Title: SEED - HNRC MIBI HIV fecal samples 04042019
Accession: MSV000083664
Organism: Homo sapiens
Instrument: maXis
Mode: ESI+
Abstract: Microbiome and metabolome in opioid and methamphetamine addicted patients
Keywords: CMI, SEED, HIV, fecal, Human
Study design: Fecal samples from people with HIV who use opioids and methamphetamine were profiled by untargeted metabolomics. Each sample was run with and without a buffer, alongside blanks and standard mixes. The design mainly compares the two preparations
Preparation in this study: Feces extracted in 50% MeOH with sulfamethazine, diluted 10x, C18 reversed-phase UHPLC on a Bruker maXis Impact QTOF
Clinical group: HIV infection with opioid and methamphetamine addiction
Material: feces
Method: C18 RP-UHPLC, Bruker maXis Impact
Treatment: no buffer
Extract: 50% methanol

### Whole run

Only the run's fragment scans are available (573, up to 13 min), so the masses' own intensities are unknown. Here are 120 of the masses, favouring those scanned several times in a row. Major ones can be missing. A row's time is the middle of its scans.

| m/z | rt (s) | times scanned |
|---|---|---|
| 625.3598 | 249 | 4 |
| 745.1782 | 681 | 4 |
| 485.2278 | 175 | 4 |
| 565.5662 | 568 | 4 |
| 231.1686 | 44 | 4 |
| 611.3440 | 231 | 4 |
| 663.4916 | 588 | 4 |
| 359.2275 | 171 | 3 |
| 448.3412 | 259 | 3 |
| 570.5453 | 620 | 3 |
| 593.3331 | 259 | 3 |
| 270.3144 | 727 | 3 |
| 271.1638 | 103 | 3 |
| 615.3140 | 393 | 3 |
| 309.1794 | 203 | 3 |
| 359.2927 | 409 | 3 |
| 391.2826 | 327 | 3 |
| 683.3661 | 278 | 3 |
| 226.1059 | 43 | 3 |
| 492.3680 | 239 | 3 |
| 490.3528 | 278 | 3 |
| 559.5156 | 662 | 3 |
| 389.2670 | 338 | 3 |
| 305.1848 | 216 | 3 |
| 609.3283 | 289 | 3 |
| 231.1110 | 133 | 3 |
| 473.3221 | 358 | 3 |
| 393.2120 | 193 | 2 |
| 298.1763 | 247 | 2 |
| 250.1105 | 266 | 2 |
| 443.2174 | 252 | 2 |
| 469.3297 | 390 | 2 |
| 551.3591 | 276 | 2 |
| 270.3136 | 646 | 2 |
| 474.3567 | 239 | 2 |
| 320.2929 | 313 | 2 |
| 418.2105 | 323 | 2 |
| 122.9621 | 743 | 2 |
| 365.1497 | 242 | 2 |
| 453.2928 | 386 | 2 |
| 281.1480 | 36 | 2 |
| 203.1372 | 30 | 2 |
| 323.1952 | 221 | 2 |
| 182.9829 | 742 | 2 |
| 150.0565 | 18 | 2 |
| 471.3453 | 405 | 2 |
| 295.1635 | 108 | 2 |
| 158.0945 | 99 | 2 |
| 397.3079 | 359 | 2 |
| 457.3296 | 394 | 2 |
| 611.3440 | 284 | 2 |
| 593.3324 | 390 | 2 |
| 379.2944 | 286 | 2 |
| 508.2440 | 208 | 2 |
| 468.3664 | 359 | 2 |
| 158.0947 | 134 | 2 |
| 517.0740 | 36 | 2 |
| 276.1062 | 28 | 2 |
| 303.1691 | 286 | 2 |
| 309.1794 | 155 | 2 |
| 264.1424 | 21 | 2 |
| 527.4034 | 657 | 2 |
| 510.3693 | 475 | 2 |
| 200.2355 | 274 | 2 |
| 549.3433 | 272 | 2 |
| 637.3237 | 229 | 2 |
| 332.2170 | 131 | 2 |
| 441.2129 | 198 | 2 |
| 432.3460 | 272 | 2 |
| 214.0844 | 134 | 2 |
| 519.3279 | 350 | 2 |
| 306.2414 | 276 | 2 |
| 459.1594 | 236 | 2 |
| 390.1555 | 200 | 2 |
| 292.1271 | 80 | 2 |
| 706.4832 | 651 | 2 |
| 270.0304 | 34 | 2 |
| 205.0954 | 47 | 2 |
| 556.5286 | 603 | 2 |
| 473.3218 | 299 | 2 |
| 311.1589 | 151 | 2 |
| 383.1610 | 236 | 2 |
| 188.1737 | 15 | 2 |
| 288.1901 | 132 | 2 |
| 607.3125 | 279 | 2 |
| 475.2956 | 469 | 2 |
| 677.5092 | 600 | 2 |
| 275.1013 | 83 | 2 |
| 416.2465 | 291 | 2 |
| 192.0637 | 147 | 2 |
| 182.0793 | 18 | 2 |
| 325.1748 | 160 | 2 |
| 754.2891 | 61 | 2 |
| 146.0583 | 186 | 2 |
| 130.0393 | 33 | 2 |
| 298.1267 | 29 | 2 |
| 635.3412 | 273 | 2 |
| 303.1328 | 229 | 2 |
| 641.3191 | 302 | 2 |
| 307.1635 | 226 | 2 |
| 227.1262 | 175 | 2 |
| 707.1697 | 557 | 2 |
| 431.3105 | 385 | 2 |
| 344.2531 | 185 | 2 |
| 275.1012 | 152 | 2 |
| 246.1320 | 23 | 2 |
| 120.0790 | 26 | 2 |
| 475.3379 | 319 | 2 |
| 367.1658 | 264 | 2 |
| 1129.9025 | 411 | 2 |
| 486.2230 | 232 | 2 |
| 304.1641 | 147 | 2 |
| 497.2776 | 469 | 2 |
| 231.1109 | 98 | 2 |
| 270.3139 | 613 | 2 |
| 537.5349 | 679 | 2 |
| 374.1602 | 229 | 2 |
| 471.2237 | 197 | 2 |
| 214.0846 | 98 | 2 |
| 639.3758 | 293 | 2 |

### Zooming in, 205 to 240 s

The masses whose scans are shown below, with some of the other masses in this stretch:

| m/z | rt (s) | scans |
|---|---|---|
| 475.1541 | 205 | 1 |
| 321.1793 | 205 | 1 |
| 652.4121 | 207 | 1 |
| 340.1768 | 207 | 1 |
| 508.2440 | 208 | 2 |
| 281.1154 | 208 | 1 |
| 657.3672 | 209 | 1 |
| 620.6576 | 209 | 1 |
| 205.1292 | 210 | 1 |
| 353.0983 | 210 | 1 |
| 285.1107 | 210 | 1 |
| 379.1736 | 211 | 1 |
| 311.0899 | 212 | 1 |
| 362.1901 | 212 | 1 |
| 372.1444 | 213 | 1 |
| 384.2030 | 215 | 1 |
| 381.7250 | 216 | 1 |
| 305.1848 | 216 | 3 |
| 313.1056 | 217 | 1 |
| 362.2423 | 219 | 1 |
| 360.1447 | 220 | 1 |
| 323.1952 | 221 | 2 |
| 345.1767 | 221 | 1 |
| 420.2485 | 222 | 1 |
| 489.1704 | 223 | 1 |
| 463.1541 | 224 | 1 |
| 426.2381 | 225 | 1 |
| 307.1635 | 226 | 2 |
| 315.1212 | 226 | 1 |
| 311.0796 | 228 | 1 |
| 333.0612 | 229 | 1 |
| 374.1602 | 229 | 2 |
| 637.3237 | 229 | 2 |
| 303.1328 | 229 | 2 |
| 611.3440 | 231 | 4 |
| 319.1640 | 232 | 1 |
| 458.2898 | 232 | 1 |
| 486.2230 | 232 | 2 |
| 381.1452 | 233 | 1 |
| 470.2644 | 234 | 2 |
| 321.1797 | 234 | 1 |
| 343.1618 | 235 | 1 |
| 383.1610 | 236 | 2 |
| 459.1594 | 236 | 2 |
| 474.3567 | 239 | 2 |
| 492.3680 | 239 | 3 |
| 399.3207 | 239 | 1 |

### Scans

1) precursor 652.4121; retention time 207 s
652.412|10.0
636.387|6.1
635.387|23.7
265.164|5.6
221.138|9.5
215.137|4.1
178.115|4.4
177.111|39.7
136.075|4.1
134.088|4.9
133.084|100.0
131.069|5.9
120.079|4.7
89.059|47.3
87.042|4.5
[M+NH4]+ of C28H58O15. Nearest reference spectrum HO-PEG14-OH, OCCOCCOCCOCCOCCOCCOCCOCCOCCOCCOCCOCCOCCOCCO; the fit is partial, so an isomer is as likely.
Peak assignments:
- 177.111 C8H17O4+
- 133.084 C6H13O3+
- 131.069 C6H11O3+
- 89.059 C4H9O2+
- 87.042 C4H7O2+

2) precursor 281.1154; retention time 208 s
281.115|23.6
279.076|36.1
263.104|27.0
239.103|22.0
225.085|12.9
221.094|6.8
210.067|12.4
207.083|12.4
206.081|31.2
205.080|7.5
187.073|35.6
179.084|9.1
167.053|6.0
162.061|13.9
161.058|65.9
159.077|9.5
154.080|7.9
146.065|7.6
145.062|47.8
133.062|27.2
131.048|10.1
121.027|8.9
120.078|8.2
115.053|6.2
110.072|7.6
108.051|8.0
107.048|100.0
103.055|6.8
The ion is C18H17O3+. Confidence 1.00.
Peak assignments:
- 281.115 C18H17O3+ (precursor)
- 263.104 C18H15O2+ (H2O lost)
- 239.103 C16H15O2+ (C2H2O lost)
- 221.094 C16H13O+ (C2H4O2 lost)
- 187.073 C12H11O2+ (C6H6O lost)
- 179.084 C14H11+
- 161.058 C10H9O2+
- 145.062 C10H9O+
- 133.062 C9H9O+
- 131.048 C9H7O+
- 121.027 C7H5O2+
- 115.053 C9H7+
- 107.048 C7H7O+
Ranked candidates for C18H16O3 [M+H]+:
- CC1c2cc(C=CC=O)ccc2OC1c1ccc(O)cc1, p=0.39
- Oc1ccc(C2Oc3ccc(O)cc3C3=CCCC32)cc1, p=0.05
- not listed, p=0.56

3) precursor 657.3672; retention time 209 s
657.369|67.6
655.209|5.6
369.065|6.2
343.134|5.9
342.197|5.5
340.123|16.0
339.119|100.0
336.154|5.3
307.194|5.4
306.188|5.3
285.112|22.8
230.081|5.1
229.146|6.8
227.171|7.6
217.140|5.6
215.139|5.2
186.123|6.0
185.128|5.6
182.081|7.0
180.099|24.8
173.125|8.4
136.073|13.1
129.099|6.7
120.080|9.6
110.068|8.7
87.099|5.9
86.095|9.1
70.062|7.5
Elutes with scan 1, and the two masses fit one molecule, C28H58O15, as [M+NH4]+ there and [M+Na]+ here. Going by this scan only: Fragments with one fitting formula: 120.080 C8H10N+, 86.095 C5H12N+.

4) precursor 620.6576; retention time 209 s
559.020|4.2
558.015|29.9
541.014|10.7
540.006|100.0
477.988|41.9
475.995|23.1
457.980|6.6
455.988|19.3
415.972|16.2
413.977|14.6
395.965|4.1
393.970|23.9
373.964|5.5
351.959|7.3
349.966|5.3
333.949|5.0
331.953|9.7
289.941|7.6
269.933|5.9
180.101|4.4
Reads as inorganic or metal-containing ion. Confidence 0.80.

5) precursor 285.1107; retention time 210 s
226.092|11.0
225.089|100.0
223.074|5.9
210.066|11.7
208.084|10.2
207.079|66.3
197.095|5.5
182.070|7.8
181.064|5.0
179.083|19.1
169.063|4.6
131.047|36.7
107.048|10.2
The ion is C17H17O4+. Confidence 0.97.
Peak assignments:
- 225.089 C15H13O2+ (C2H4O2 lost)
- 223.074 C15H11O2+ (C2H6O2 lost)
- 210.066 C14H10O2+•
- 207.079 C15H11O+ (C2H6O3 lost)
- 179.083 C14H11+
- 169.063 C12H9O+
- 131.047 C9H7O+
- 107.048 C7H7O+

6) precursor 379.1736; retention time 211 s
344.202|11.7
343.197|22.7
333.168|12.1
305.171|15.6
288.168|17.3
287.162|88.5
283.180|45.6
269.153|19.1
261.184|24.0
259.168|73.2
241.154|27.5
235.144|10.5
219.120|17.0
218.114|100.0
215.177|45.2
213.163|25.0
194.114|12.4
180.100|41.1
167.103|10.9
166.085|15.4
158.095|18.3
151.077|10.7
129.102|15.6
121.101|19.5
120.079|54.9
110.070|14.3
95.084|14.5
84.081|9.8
Neutral losses: CH2O2 to 333.168, C2H2O3 to 305.171. Fragments with one fitting formula: 166.085 C9H12NO2+, 158.095 C11H12N+, 129.102 C6H13N2O+, 120.079 C8H10N+, 95.084 C7H11+, 84.081 C5H10N+.

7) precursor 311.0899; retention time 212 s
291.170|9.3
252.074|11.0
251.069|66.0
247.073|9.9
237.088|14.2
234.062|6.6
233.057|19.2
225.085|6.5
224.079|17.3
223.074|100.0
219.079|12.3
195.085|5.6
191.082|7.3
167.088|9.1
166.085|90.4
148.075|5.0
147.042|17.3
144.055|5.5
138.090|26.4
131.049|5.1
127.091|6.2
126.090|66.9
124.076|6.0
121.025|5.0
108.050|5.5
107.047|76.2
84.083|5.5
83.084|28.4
Likely formula C18H14O5 ([M+H]+, ion C18H15O5+).

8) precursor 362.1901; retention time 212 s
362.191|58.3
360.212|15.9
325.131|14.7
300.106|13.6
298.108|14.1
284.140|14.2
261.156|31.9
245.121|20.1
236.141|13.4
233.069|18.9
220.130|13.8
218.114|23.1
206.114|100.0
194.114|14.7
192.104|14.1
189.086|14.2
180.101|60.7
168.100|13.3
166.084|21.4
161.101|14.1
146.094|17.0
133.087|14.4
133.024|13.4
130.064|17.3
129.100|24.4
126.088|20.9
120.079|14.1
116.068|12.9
Neutral losses: C6H6 to 284.140. Fragments with one fitting formula: 130.064 C9H8N+, 120.079 C8H10N+, 116.068 C5H10NO2+.

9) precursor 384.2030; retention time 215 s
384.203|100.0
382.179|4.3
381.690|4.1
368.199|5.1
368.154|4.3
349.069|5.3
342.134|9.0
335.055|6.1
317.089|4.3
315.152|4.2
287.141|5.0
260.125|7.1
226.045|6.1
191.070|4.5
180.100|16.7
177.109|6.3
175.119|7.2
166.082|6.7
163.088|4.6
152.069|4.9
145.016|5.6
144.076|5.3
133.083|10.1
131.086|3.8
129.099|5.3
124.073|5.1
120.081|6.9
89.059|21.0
Fragments with one fitting formula: 152.069 C8H10NO2+, 89.059 C4H9O2+.

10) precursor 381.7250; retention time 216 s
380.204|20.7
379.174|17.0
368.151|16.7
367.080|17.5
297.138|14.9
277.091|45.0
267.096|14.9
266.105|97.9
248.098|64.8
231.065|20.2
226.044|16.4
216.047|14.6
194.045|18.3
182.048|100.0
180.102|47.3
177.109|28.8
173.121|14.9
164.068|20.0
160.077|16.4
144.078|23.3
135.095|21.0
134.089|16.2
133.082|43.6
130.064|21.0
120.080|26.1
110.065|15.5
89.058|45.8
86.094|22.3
Fragments with one fitting formula: 144.078 C10H10N+, 130.064 C9H8N+, 120.080 C8H10N+, 89.058 C4H9O2+.

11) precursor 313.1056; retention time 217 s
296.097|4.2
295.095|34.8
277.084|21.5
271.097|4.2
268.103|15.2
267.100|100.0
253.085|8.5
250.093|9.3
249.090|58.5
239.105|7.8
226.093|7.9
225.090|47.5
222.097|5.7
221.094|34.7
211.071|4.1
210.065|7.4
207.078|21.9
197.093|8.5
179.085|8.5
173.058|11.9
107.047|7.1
Likely formula C18H16O5 ([M+H]+, ion C18H17O5+). A better scan would help confirm this. Confidence 0.89.
Peak assignments:
- 277.084 C18H13O3+ (2 H2O lost)
- 267.100 C17H15O3+ (CH2O2 lost)
- 239.105 C16H15O2+ (C2H2O3 lost)
- 225.090 C15H13O2+ (C3H4O3 lost)
- 221.094 C16H13O+ (C2H4O4 lost)
- 207.078 C15H11O+
- 197.093 C14H13O+
- 173.058 C11H9O2+
- 107.047 C7H7O+

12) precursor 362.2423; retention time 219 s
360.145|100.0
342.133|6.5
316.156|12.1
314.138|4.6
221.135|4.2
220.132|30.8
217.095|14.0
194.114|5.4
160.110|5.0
Tentative composition C20H32N3O3+. A better scan would help confirm this. Much of the strong signal is not assigned to this ion.

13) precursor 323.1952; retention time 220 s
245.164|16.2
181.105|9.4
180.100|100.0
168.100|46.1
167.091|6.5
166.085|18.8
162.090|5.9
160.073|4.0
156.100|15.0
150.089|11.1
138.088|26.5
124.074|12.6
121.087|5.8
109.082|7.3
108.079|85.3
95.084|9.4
Tentative composition C17H27N2O4+. Confidence 0.64.
Peak assignments:
- 180.100 C10H14NO2+
- 168.100 C9H14NO2+
- 166.085 C9H12NO2+
- 162.090 C10H12NO+
- 160.073 C10H10NO+
- 156.100 C8H14NO2+
- 150.089 C9H12NO+
- 124.074 C7H10NO+
- 108.079 C7H10N+
- 95.084 C7H11+

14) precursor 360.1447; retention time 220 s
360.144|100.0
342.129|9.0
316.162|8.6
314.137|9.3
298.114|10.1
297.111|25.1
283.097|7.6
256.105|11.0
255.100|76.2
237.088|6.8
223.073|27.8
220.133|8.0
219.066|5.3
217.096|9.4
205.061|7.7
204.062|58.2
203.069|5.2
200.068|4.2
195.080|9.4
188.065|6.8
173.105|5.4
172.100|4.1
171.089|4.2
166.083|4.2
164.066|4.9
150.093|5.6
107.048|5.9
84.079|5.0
Neutral losses: CH2O2 to 314.137. Fragments with one fitting formula: 84.079 C5H10N+.

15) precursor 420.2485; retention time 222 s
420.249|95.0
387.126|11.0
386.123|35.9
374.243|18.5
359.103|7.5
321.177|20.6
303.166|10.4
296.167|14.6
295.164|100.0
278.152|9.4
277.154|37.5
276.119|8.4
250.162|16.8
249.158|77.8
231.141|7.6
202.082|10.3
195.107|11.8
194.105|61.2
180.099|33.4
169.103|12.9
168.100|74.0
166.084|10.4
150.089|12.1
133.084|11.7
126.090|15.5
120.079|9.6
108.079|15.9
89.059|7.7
Candidate ion formulas, none certain: C20H39NO6P+, score 0.75. If right, neutral C20H38NO6P, [M+H]+. Under C20H39NO6P+: assigned ions: 374.243 C19H37NO4P+, 321.177 C15H30O5P+, 295.164 C13H28O5P+, 277.154 C13H26O4P+, 249.158 C12H26O3P+, 202.082 C5H17NO5P+, 180.099 C10H14NO2+, 168.100 C9H14NO2+, 166.084 C9H12NO2+, 150.089 C9H12NO+, 133.084 C6H13O3+, 126.090 C7H12NO+, 120.079 C8H10N+, 108.079 C7H10N+, 89.059 C4H9O2+.

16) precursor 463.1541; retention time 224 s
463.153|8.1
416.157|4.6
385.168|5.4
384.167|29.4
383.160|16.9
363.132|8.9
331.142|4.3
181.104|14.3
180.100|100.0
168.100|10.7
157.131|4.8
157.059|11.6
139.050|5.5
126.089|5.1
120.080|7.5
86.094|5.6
Fragments with one fitting formula: 157.059 C6H9N2O3+, 120.080 C8H10N+, 86.094 C5H12N+.

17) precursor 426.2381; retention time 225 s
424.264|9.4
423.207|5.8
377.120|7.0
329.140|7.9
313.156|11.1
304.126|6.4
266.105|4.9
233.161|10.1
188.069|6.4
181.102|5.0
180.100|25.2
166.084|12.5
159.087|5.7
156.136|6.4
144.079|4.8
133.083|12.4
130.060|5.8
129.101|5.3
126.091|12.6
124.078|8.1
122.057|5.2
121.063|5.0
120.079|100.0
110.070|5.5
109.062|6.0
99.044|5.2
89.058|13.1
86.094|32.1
[M+H]+ of C24H31N3O4; a weak lead is Leu-Phe-Phe, CC(C)CC(N)C(=O)NC(Cc1ccccc1)C(=O)NC(Cc1ccccc1)C(=O)O or something close to it. Confidence 0.50.
Peak assignments:
- 313.156 C23H21O+
- 304.126 C15H18N3O4+
- 233.161 C14H21N2O+
- 188.069 C11H10NO2+
- 180.100 C10H14NO2+
- 166.084 C9H12NO2+
- 156.136 C9H18NO+
- 144.079 C10H10N+
- 130.060 C4H8N3O2+
- 129.101 C6H13N2O+
- 121.063 C8H9O+
- 120.079 C8H10N+
- 110.070 C5H8N3+
- 86.094 C5H12N+
Ranked candidates for C24H31N3O4 [M+H]+:
- Leu-Phe-Phe, CC(C)CC(N)C(=O)NC(Cc1ccccc1)C(=O)NC(Cc1ccccc1)C(=O)O, p=0.10
- Ile-Phe-Phe, CCC(C)C(N)C(=O)NC(Cc1ccccc1)C(=O)NC(Cc1ccccc1)C(=O)O, p=0.04
- not listed, p=0.86

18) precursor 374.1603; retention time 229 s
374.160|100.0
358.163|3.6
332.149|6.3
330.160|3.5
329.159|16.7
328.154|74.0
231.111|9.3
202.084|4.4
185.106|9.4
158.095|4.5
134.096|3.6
Neutral losses: CH2O2 to 328.154. Fragments with one fitting formula: 158.095 C11H12N+. Candidate ion formulas, none certain: C19H25N3O3P+, score 0.16.

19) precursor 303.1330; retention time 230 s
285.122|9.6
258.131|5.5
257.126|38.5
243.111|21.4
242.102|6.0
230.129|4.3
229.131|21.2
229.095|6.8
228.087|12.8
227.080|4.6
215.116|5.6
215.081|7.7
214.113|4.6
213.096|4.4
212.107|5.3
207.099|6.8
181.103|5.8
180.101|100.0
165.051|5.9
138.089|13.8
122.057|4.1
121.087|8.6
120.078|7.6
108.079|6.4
Likely formula C16H18N2O4 ([M+H]+, ion C16H19N2O4+). Confidence 0.95.
Peak assignments:
- 257.126 C15H17N2O2+ (CH2O2 lost)
- 243.111 C14H15N2O2+ (C2H4O2 lost)
- 229.131 C14H17N2O+ (C2H2O3 lost)
- 229.095 C13H13N2O2+ (C3H6O2 lost)
- 228.087 C13H12N2O2+•
- 227.080 C13H11N2O2+ (C3H8O2 lost)
- 215.116 C13H15N2O+ (C3H4O3 lost)
- 207.099 C12H15O3+ (C4H4N2O lost)
- 180.101 C10H14NO2+
- 138.089 C8H12NO+
- 108.079 C7H10N+

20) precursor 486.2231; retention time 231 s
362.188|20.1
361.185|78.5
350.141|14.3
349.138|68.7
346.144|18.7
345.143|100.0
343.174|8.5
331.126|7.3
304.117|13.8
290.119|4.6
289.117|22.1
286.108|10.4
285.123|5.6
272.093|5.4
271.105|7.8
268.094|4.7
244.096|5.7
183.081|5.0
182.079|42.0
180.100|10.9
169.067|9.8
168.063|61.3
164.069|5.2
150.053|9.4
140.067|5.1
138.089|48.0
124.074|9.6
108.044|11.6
Candidate ion formulas, none certain: C23H37NO8P+, score 0.51. If right, neutral C23H36NO8P, [M+H]+. Under C23H37NO8P+: peaks explained: 345.143 C16H26O6P+, 331.126 C15H24O6P+, 285.123 C14H22O4P+, 271.105 C13H20O4P+, 182.079 C9H12NO3+, 180.100 C10H14NO2+, 168.063 C8H10NO3+, 164.069 C9H10NO2+, 150.053 C8H8NO2+, 138.089 C8H12NO+, 124.074 C7H10NO+, 108.044 C6H6NO+.

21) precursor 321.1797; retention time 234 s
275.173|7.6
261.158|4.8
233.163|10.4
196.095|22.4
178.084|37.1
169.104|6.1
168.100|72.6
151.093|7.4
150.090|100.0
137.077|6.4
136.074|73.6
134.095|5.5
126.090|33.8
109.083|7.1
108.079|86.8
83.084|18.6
Likely formula C17H24N2O4 ([M+H]+, ion C17H25N2O4+). Confidence 0.91.
Peak assignments:
- 275.173 C16H23N2O2+ (CH2O2 lost)
- 261.158 C15H21N2O2+ (C2H4O2 lost)
- 233.163 C14H21N2O+ (C3H4O3 lost)
- 196.095 C10H14NO3+
- 178.084 C10H12NO2+
- 168.100 C9H14NO2+
- 150.090 C9H12NO+
- 136.074 C8H10NO+
- 134.095 C9H12N+
- 126.090 C7H12NO+
- 108.079 C7H10N+
- 83.084 C6H11+

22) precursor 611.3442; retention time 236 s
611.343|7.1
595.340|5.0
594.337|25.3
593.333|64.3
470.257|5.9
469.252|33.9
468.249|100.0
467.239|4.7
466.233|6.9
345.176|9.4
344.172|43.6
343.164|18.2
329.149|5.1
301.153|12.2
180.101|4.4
Likely formula C33H46N4O7 ([M+H]+, ion C33H47N4O7+). Confidence 0.99.
Peak assignments:
- 611.343 C33H47N4O7+ (precursor)
- 468.249 C31H34NO3+
- 466.233 C31H32NO3+
- 344.172 C22H22N3O+
- 343.164 C24H23O2+
- 329.149 C23H21O2+
- 180.101 C10H14NO2+
Ranked candidates for C33H46N4O7 [M+H]+:
- CCC1C(C=C2NC(Cc3[nH]c(CC4NC(=O)C(C(C)O)=C4C)c(C)c3CCC(=O)O)=C(CCC(=O)O)C2C)NC(=O)C1C, p=0.06
- CC=C1C(O)NC(Cc2[nH]c(C=c3[nH]c(=C(O)C4NC(=O)C(C)C4CC)c(C)c3CCC(=O)O)c(CCC(=O)O)c2C)C1C, p=0.06
- not listed, p=0.88

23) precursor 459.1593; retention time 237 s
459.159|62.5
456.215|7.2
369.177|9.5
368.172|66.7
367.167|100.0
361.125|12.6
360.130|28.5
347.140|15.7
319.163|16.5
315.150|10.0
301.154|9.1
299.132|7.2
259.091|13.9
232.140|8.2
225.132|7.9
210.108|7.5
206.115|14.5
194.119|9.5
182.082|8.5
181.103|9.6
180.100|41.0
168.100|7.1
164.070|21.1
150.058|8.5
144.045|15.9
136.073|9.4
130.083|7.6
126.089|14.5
Unassigned.

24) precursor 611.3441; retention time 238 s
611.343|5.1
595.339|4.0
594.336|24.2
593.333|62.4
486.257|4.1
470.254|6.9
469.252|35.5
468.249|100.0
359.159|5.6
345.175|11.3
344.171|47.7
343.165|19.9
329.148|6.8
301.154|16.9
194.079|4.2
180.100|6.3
Likely formula C33H46N4O7 ([M+H]+, ion C33H47N4O7+). Confidence 0.99.
Peak assignments:
- 611.343 C33H47N4O7+ (precursor)
- 468.249 C31H34NO3+
- 359.159 C24H23O3+
- 344.171 C22H22N3O+
- 343.165 C24H23O2+
- 301.154 C22H21O+
- 194.079 C10H12NO3+
- 180.100 C10H14NO2+
Ranked candidates for C33H46N4O7 [M+H]+:
- CCC1C(C=C2NC(Cc3[nH]c(CC4NC(=O)C(C(C)O)=C4C)c(C)c3CCC(=O)O)=C(CCC(=O)O)C2C)NC(=O)C1C, p=0.06
- CC=C1C(O)NC(Cc2[nH]c(C=c3[nH]c(=C(O)C4NC(=O)C(C)C4CC)c(C)c3CCC(=O)O)c(CCC(=O)O)c2C)C1C, p=0.06
- not listed, p=0.88

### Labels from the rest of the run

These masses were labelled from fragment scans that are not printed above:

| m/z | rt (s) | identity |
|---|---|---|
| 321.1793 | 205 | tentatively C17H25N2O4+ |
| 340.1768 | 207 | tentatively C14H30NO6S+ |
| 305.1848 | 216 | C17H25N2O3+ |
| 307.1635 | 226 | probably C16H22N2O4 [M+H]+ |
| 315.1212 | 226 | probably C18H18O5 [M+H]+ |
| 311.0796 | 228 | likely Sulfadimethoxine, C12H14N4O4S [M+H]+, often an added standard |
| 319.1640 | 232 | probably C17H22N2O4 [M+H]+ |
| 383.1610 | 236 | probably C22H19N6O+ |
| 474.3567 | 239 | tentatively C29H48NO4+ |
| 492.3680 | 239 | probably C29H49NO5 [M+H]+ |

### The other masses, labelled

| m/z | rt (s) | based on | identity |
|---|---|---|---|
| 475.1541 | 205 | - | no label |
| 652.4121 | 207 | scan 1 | tentatively HO-PEG14-OH or an isomer, C28H58O15 [M+NH4]+, usually a lab contaminant |
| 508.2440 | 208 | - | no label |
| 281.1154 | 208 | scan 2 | C18H17O3+ |
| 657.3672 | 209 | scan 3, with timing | probably [M+Na]+ of the molecule that gives 652.4121 (tentatively HO-PEG14-OH or an isomer), usually a lab contaminant |
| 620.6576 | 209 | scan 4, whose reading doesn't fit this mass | no label |
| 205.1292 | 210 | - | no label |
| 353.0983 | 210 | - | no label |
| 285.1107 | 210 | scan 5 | C17H17O4+ |
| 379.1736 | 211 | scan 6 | no label |
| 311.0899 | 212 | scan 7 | probably C18H14O5 [M+H]+ |
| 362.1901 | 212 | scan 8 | no label |
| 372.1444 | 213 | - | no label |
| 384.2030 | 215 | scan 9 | no label |
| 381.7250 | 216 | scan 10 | no label |
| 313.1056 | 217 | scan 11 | probably C18H16O5 [M+H]+ |
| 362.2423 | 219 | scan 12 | tentatively C20H32N3O3+ (the spectrum may be mixed) |
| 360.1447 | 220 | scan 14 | no label |
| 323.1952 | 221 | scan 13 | tentatively C17H27N2O4+ |
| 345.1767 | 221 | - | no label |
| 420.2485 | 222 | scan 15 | no label |
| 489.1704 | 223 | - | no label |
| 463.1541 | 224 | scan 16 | no label |
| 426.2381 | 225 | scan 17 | tentatively Leu-Phe-Phe or an isomer, C24H31N3O4 [M+H]+ |
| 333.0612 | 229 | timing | probably [M+Na]+ of the molecule that gives 311.0796 (likely Sulfadimethoxine), often an added standard |
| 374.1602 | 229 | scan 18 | no label |
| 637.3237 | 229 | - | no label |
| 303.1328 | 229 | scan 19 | probably C16H18N2O4 [M+H]+ |
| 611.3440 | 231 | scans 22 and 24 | probably C33H46N4O7 [M+H]+ |
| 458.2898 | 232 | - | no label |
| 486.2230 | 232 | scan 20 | no label |
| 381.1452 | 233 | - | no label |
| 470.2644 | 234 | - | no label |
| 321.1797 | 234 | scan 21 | probably C17H24N2O4 [M+H]+ |
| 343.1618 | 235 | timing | probably [M+Na]+ of the molecule that gives 321.1797 (C17H24N2O4) |
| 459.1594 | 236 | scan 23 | no label |
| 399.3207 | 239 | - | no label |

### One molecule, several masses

- At 207 s, 2 masses probably come from one molecule, tentatively HO-PEG14-OH or an isomer (C28H58O15), usually a lab contaminant: 652.4121 [M+NH4]+ and 657.3672 [M+Na]+.
- At 228 s, 2 masses probably come from one molecule, likely Sulfadimethoxine (C12H14N4O4S), often an added standard: 311.0796 [M+H]+ and 333.0612 [M+Na]+.
- At 234 s, 2 masses probably come from one molecule, C17H24N2O4: 321.1797 [M+H]+ and 343.1618 [M+Na]+.